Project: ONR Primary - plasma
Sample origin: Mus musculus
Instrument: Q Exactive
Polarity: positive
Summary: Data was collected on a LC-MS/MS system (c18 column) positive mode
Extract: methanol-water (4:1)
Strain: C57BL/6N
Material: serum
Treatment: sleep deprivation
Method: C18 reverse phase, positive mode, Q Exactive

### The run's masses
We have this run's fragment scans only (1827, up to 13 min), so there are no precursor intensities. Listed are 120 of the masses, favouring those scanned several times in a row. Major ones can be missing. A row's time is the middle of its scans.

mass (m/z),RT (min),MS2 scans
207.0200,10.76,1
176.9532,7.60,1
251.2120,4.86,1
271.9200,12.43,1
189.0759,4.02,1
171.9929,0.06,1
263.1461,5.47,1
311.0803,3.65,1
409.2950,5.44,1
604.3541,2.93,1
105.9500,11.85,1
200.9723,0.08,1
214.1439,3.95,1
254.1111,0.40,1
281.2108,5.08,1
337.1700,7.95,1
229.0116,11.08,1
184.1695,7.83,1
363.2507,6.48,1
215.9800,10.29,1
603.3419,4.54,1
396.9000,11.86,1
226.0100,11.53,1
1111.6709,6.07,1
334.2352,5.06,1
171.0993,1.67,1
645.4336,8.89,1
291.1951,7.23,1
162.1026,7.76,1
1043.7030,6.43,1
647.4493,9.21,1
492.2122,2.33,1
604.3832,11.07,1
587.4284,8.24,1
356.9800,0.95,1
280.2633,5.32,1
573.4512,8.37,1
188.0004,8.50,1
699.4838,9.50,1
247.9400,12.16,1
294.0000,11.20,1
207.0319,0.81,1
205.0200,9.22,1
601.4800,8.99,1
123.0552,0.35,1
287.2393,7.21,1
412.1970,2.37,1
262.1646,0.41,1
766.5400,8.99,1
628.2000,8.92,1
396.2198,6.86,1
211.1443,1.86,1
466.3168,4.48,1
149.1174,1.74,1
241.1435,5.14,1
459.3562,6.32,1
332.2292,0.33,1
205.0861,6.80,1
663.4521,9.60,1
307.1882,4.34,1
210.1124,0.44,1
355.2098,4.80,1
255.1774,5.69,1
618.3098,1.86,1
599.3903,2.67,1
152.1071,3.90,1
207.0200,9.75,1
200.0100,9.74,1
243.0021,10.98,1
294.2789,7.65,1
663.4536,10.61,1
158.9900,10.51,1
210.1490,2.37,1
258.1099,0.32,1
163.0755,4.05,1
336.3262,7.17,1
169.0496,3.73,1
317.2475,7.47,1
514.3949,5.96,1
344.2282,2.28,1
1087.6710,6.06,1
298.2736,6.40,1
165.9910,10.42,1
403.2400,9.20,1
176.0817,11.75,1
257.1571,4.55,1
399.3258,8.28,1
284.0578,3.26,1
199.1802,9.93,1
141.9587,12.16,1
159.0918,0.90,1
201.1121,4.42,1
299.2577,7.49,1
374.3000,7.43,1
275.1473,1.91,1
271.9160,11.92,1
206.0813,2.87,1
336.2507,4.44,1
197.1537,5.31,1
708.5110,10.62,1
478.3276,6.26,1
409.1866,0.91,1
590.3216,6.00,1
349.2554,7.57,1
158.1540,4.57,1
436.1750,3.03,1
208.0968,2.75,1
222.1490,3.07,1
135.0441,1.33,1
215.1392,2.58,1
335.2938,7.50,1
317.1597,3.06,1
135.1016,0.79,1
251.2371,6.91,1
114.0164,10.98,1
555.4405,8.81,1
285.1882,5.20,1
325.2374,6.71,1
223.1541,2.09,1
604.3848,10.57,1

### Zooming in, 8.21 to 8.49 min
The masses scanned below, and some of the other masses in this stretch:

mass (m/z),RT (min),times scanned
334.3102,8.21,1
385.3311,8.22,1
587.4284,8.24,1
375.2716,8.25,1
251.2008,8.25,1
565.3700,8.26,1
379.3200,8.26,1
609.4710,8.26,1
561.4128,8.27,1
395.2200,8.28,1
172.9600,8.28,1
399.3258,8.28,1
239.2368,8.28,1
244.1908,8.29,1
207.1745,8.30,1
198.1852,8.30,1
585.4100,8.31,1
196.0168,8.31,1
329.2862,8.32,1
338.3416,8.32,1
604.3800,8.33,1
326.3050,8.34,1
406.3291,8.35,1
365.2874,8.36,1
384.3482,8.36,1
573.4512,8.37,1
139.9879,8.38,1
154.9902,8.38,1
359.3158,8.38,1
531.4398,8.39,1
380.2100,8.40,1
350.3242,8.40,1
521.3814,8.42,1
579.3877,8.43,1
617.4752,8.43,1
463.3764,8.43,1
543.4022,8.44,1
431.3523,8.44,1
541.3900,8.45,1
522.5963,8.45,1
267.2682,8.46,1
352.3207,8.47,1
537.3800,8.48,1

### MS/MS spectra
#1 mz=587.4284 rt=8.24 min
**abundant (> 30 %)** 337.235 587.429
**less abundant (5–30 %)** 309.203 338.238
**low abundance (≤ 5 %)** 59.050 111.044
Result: Ion formula probably C34H60NaO6+.
Assigned peaks:
  m/z 587.429 C34H60NaO6+ precursor
  m/z 337.235 C18H34NaO4+
  m/z 309.203 C16H30NaO4+
  m/z 59.050 C3H7O+

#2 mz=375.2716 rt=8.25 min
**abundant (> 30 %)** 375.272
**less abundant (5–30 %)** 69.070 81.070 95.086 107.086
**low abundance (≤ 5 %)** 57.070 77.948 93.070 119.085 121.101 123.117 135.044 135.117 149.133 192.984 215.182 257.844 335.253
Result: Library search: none. Ranked ion formulas (unconfirmed): C24H39OS+ 0.08. By mass alone: 149.133 C11H17+, 135.117 C10H15+, 123.117 C9H15+, 121.101 C9H13+, 107.086 C8H11+, 95.086 C7H11+, 93.070 C7H9+, 81.070 C6H9+, 69.070 C5H9+, 57.070 C4H9+.

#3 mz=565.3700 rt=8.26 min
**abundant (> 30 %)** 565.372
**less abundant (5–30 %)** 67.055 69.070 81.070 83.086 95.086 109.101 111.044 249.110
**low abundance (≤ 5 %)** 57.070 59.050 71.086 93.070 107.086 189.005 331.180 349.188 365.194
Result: Ion formula probably C30H54NaO8+.
Assigned peaks:
  m/z 565.372 C30H54NaO8+ precursor
  m/z 365.194 C18H30NaO6+
  m/z 249.110 C12H18NaO4+
  m/z 111.044 C6H7O2+
  m/z 109.101 C8H13+
  m/z 107.086 C8H11+
  m/z 95.086 C7H11+
  m/z 93.070 C7H9+
  m/z 83.086 C6H11+
  m/z 81.070 C6H9+
  m/z 71.086 C5H11+
  m/z 69.070 C5H9+
  m/z 67.055 C5H7+
  m/z 59.050 C3H7O+
  m/z 57.070 C4H9+

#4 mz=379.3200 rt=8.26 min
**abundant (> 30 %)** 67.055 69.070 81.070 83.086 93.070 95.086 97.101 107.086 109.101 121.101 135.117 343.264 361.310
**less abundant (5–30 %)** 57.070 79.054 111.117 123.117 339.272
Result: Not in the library, but it fragments like FA 20:2 offset by +70.0419 = +C4H6O. 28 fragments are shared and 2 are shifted. Ion C24H43O3+, neutral C24H42O3. The formula is firmer than the structure.
Assigned peaks:
  m/z 361.310 C24H41O2+ loss of H2O
  m/z 135.117 C10H15+
  m/z 123.117 C9H15+
  m/z 121.101 C9H13+
  m/z 111.117 C8H15+
  m/z 109.101 C8H13+
  m/z 107.086 C8H11+
  m/z 97.101 C7H13+
  m/z 95.086 C7H11+
  m/z 93.070 C7H9+
  m/z 83.086 C6H11+
  m/z 81.070 C6H9+
  m/z 79.054 C6H7+
  m/z 67.055 C5H7+

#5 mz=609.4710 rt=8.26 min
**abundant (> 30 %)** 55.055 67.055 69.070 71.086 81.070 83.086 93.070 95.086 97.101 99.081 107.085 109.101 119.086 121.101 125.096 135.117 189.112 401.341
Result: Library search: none. Ranked ion formulas (unconfirmed): C36H65O7+ 0.90; C34H66NaO7+ 0.08. If right, neutral C36H64O7, [M+H]+. Under C36H65O7+: assigned ions: 401.341 C27H45O2+, 189.112 C9H17O4+, 135.117 C10H15+, 125.096 C8H13O+, 121.101 C9H13+, 119.086 C9H11+, 109.101 C8H13+, 107.085 C8H11+, 99.081 C6H11O+, 97.101 C7H13+, 95.086 C7H11+, 93.070 C7H9+, 83.086 C6H11+, 81.070 C6H9+, 71.086 C5H11+, 69.070 C5H9+, 67.055 C5H7+, 55.055 C4H7+.

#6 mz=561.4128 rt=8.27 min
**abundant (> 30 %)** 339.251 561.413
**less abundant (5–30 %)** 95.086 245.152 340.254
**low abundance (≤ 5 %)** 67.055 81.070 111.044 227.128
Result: Ion C32H58NaO6+, likely [M+Na]+ of C32H58O6; structure open.
Assigned peaks:
  m/z 561.413 C32H58NaO6+ precursor
  m/z 339.251 C18H36NaO4+
  m/z 245.152 C14H22NaO2+
  m/z 111.044 C6H7O2+
  m/z 95.086 C7H11+

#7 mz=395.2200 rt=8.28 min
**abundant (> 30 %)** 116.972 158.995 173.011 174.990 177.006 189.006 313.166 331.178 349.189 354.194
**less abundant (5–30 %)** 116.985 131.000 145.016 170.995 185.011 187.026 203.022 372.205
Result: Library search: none. No confident formula.

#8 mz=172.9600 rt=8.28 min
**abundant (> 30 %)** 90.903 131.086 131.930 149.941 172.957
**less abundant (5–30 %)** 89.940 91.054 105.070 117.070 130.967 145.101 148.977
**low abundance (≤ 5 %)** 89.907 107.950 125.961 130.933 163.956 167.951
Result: Reads as inorganic or metal-containing ion. A better scan would help confirm this.

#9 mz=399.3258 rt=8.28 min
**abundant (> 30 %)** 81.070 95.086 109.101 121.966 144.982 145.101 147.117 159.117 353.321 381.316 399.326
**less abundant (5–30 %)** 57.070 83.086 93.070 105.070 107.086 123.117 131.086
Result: The ion is C27H43O2+.
Assigned peaks:
  m/z 399.326 C27H43O2+ precursor
  m/z 381.316 C27H41O+ loss of H2O
  m/z 353.321 C26H41+ loss of CH2O2
  m/z 159.117 C12H15+
  m/z 147.117 C11H15+
  m/z 145.101 C11H13+
  m/z 131.086 C10H11+
  m/z 123.117 C9H15+
  m/z 109.101 C8H13+
  m/z 107.086 C8H11+
  m/z 105.070 C8H9+
  m/z 95.086 C7H11+
  m/z 93.070 C7H9+
  m/z 83.086 C6H11+
  m/z 81.070 C6H9+
  m/z 57.070 C4H9+

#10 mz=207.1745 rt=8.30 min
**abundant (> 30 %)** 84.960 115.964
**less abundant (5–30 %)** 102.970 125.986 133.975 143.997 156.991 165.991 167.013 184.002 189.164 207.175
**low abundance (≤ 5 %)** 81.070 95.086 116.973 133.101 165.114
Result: Ion formula probably C14H23O+. The call may need more than this one scan. Some main peaks are unassigned, so the spectrum may be mixed.

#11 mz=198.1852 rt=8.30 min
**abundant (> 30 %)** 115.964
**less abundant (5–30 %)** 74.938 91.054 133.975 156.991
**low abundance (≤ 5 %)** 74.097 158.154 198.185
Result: The ion is C12H24NO+. A better scan would help confirm this. Some main peaks are unassigned, so the spectrum may be mixed.

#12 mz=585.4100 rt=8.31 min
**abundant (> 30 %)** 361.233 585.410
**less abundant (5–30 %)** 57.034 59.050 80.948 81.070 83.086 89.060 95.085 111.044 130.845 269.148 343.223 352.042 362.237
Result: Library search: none. Ranked ion formulas (unconfirmed): C31H57N2O8+ 0.43. By mass alone: 111.044 C6H7O2+, 95.085 C7H11+, 89.060 C4H9O2+, 83.086 C6H11+, 81.070 C6H9+, 59.050 C3H7O+, 57.034 C3H5O+.

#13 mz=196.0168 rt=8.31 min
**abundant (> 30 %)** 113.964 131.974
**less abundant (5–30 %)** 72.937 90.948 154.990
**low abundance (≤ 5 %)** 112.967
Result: Reads as inorganic or metal-containing ion.

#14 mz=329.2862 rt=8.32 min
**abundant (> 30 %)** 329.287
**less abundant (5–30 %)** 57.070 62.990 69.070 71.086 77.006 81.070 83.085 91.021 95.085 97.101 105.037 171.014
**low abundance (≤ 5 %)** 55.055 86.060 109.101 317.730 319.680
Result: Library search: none. No confident formula. By mass alone: 109.101 C8H13+, 97.101 C7H13+, 95.085 C7H11+, 86.060 C4H8NO+, 83.085 C6H11+, 81.070 C6H9+, 71.086 C5H11+, 69.070 C5H9+, 57.070 C4H9+, 55.055 C4H7+.

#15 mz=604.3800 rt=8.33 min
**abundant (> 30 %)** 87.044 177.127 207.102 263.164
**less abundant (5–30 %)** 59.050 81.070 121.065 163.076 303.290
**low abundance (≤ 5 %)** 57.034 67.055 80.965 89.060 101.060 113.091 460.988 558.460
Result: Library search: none. Ranked ion formulas (unconfirmed): C29H54N3O10+ 0.16. By mass alone: 121.065 C8H9O+, 87.044 C4H7O2+, 81.070 C6H9+, 59.050 C3H7O+.

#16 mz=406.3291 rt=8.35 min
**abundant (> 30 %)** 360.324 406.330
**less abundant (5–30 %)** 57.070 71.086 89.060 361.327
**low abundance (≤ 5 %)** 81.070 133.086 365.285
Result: Ion formula probably C23H45NNaO3+. This ion alone may not settle the call.
Assigned peaks:
  m/z 406.330 C23H45NNaO3+ precursor
  m/z 360.324 C22H43NNaO+ loss of CH2O2
  m/z 81.070 C6H9+
  m/z 71.086 C5H11+
  m/z 57.070 C4H9+

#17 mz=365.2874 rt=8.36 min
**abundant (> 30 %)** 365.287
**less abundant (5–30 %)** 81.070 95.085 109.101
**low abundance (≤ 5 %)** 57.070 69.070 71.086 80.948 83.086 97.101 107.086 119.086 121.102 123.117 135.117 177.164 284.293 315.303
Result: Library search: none. Ranked ion formulas (unconfirmed): C23H41OS+ 0.09. By mass alone: 135.117 C10H15+, 123.117 C9H15+, 121.102 C9H13+, 119.086 C9H11+, 109.101 C8H13+, 107.086 C8H11+, 97.101 C7H13+, 95.085 C7H11+, 83.086 C6H11+, 81.070 C6H9+, 71.086 C5H11+, 69.070 C5H9+, 57.070 C4H9+.

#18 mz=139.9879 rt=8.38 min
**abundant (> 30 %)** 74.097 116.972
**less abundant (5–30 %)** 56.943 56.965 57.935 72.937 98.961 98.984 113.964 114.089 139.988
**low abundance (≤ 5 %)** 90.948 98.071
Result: Reads as inorganic or metal-containing ion. A better scan would help confirm this.

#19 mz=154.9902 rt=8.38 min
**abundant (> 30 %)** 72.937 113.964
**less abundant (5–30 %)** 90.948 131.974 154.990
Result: Reads as inorganic or metal-containing ion.

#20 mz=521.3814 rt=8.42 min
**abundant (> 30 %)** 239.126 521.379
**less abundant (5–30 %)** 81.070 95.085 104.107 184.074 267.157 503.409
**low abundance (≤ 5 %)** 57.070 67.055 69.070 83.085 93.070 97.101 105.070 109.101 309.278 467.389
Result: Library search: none. No confident formula. By mass alone: 109.101 C8H13+, 105.070 C8H9+, 104.107 C5H14NO+, 97.101 C7H13+, 95.085 C7H11+, 93.070 C7H9+, 83.085 C6H11+, 81.070 C6H9+, 69.070 C5H9+, 67.055 C5H7+, 57.070 C4H9+. Often a marker: 104.107 (choline); isomers are possible.

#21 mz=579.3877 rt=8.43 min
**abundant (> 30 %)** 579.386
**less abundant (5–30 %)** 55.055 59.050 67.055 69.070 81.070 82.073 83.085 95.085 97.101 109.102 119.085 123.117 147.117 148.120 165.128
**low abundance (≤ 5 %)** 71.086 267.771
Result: Ion formula probably C31H56NaO8+.
Assigned peaks:
  m/z 579.386 C31H56NaO8+ precursor
  m/z 165.128 C11H17O+
  m/z 147.117 C11H15+
  m/z 123.117 C9H15+
  m/z 119.085 C9H11+
  m/z 109.102 C8H13+
  m/z 97.101 C7H13+
  m/z 95.085 C7H11+
  m/z 83.085 C6H11+
  m/z 81.070 C6H9+
  m/z 71.086 C5H11+
  m/z 69.070 C5H9+
  m/z 67.055 C5H7+
  m/z 59.050 C3H7O+
  m/z 55.055 C4H7+

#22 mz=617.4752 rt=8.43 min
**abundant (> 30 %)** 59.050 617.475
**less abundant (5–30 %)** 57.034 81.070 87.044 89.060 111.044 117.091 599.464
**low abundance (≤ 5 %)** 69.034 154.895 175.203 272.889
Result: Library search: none. Ranked ion formulas (unconfirmed): C36H66NaO6+ 0.68. If right, neutral C36H66O6, [M+Na]+. Under C36H66NaO6+: peaks explained: 599.464 C36H64NaO5+, 117.091 C6H13O2+, 111.044 C6H7O2+, 87.044 C4H7O2+, 81.070 C6H9+, 69.034 C4H5O+, 59.050 C3H7O+, 57.034 C3H5O+. Precursor loses H2O to 599.464.

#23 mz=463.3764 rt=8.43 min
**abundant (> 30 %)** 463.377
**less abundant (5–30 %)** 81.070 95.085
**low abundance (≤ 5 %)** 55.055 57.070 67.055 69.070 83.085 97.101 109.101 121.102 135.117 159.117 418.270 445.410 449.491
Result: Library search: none. Ranked ion formulas (unconfirmed): C29H51O4+ 0.45. By mass alone: 159.117 C12H15+, 135.117 C10H15+, 121.102 C9H13+, 109.101 C8H13+, 97.101 C7H13+, 95.085 C7H11+, 83.085 C6H11+, 81.070 C6H9+, 69.070 C5H9+, 67.055 C5H7+, 57.070 C4H9+, 55.055 C4H7+.

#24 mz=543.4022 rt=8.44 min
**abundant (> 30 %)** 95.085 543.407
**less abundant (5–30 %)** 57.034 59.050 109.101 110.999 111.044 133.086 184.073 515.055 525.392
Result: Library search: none. Ranked ion formulas (unconfirmed): C32H56NaO5+ 0.26. Precursor loses H2O to 525.392. By mass alone: 133.086 C6H13O3+, 111.044 C6H7O2+, 109.101 C8H13+, 95.085 C7H11+, 59.050 C3H7O+, 57.034 C3H5O+. Often a marker: 133.086 (polyethylene glycol unit); isomers are possible.

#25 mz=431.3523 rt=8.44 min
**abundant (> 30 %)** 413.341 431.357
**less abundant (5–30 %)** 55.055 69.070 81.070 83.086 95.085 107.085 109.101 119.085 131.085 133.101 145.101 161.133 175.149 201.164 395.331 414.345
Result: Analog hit: a known compound | C=C(C)C1CCC2(C)C(CCC3C4(C)CCC(C)(C)C(O)C4CCC32C)C1(C)CCC(=O)O | [M+H]+ | delta -28.0313 | -C2H4. (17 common, 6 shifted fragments) Ion C28H47O3+, neutral C28H46O3. Treat the relationship as a lead only.
Assigned peaks:
  m/z 431.357 C28H47O3+ precursor
  m/z 413.341 C28H45O2+ loss of H2O
  m/z 395.331 C28H43O+ loss of 2 H2O
  m/z 201.164 C15H21+
  m/z 161.133 C12H17+
  m/z 145.101 C11H13+
  m/z 133.101 C10H13+
  m/z 119.085 C9H11+
  m/z 109.101 C8H13+
  m/z 107.085 C8H11+
  m/z 95.085 C7H11+
  m/z 83.086 C6H11+
  m/z 81.070 C6H9+
  m/z 69.070 C5H9+
  m/z 55.055 C4H7+

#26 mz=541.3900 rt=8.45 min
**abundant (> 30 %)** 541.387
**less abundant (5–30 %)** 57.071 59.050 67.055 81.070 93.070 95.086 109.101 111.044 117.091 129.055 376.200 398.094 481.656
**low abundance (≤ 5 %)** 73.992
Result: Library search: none. Ranked ion formulas (unconfirmed): C34H53O5+ 0.33. By mass alone: 129.055 C6H9O3+, 117.091 C6H13O2+, 111.044 C6H7O2+, 109.101 C8H13+, 95.086 C7H11+, 93.070 C7H9+, 81.070 C6H9+, 59.050 C3H7O+, 57.071 C4H9+.

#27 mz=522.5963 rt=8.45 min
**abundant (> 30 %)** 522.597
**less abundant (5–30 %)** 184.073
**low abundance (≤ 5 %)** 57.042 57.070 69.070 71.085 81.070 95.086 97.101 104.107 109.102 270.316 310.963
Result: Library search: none. No confident formula. By mass alone: 109.102 C8H13+, 104.107 C5H14NO+, 97.101 C7H13+, 95.086 C7H11+, 81.070 C6H9+, 71.085 C5H11+, 69.070 C5H9+, 57.070 C4H9+. Often a marker: 104.107 (choline); isomers are possible.

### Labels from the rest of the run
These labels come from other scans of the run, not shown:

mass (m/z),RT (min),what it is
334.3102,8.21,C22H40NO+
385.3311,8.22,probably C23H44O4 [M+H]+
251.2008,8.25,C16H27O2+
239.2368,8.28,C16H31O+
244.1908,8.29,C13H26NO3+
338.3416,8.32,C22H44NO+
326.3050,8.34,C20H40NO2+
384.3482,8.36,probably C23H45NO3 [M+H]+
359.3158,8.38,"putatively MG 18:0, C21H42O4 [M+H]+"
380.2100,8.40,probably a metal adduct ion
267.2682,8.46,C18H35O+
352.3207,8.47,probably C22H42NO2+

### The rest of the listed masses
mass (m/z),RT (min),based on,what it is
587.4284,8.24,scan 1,tentatively C34H60NaO6+
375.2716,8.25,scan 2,unknown
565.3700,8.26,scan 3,tentatively C30H54NaO8+
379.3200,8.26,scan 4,C24H43O3+
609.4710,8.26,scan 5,unknown
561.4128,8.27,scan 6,probably C32H58O6 [M+Na]+
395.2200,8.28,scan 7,unknown
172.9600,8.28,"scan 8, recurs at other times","probably an inorganic or metal-containing ion (perhaps background, or a peak's tail)"
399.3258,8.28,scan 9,C27H43O2+
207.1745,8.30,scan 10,tentatively C14H23O+ (the spectrum may be mixed)
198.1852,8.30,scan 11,probably C12H24NO+ (the spectrum may be mixed)
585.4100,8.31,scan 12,unknown
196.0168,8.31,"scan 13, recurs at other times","probably an inorganic or metal-containing ion (perhaps background, or a peak's tail)"
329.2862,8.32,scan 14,unknown
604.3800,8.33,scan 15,unknown
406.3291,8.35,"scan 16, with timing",probably [M+Na]+ of the molecule that gives 384.3482 (C23H45NO3)
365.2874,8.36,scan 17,unknown
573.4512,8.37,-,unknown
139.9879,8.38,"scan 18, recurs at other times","probably an inorganic or metal-containing ion (perhaps background, or a peak's tail)"
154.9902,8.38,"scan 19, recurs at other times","probably an inorganic or metal-containing ion (perhaps background, or a peak's tail)"
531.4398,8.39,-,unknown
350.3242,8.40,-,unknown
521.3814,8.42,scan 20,unknown
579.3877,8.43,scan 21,tentatively C31H56NaO8+
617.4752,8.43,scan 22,unknown
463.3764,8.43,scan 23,unknown
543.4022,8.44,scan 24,unknown
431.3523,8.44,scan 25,probably C28H46O3 [M+H]+
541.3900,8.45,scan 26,unknown
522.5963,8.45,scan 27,unknown
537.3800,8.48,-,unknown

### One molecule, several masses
- At 8.36 min, 2 masses probably come from one molecule, C23H45NO3: 384.3482 [M+H]+ and 406.3291 [M+Na]+.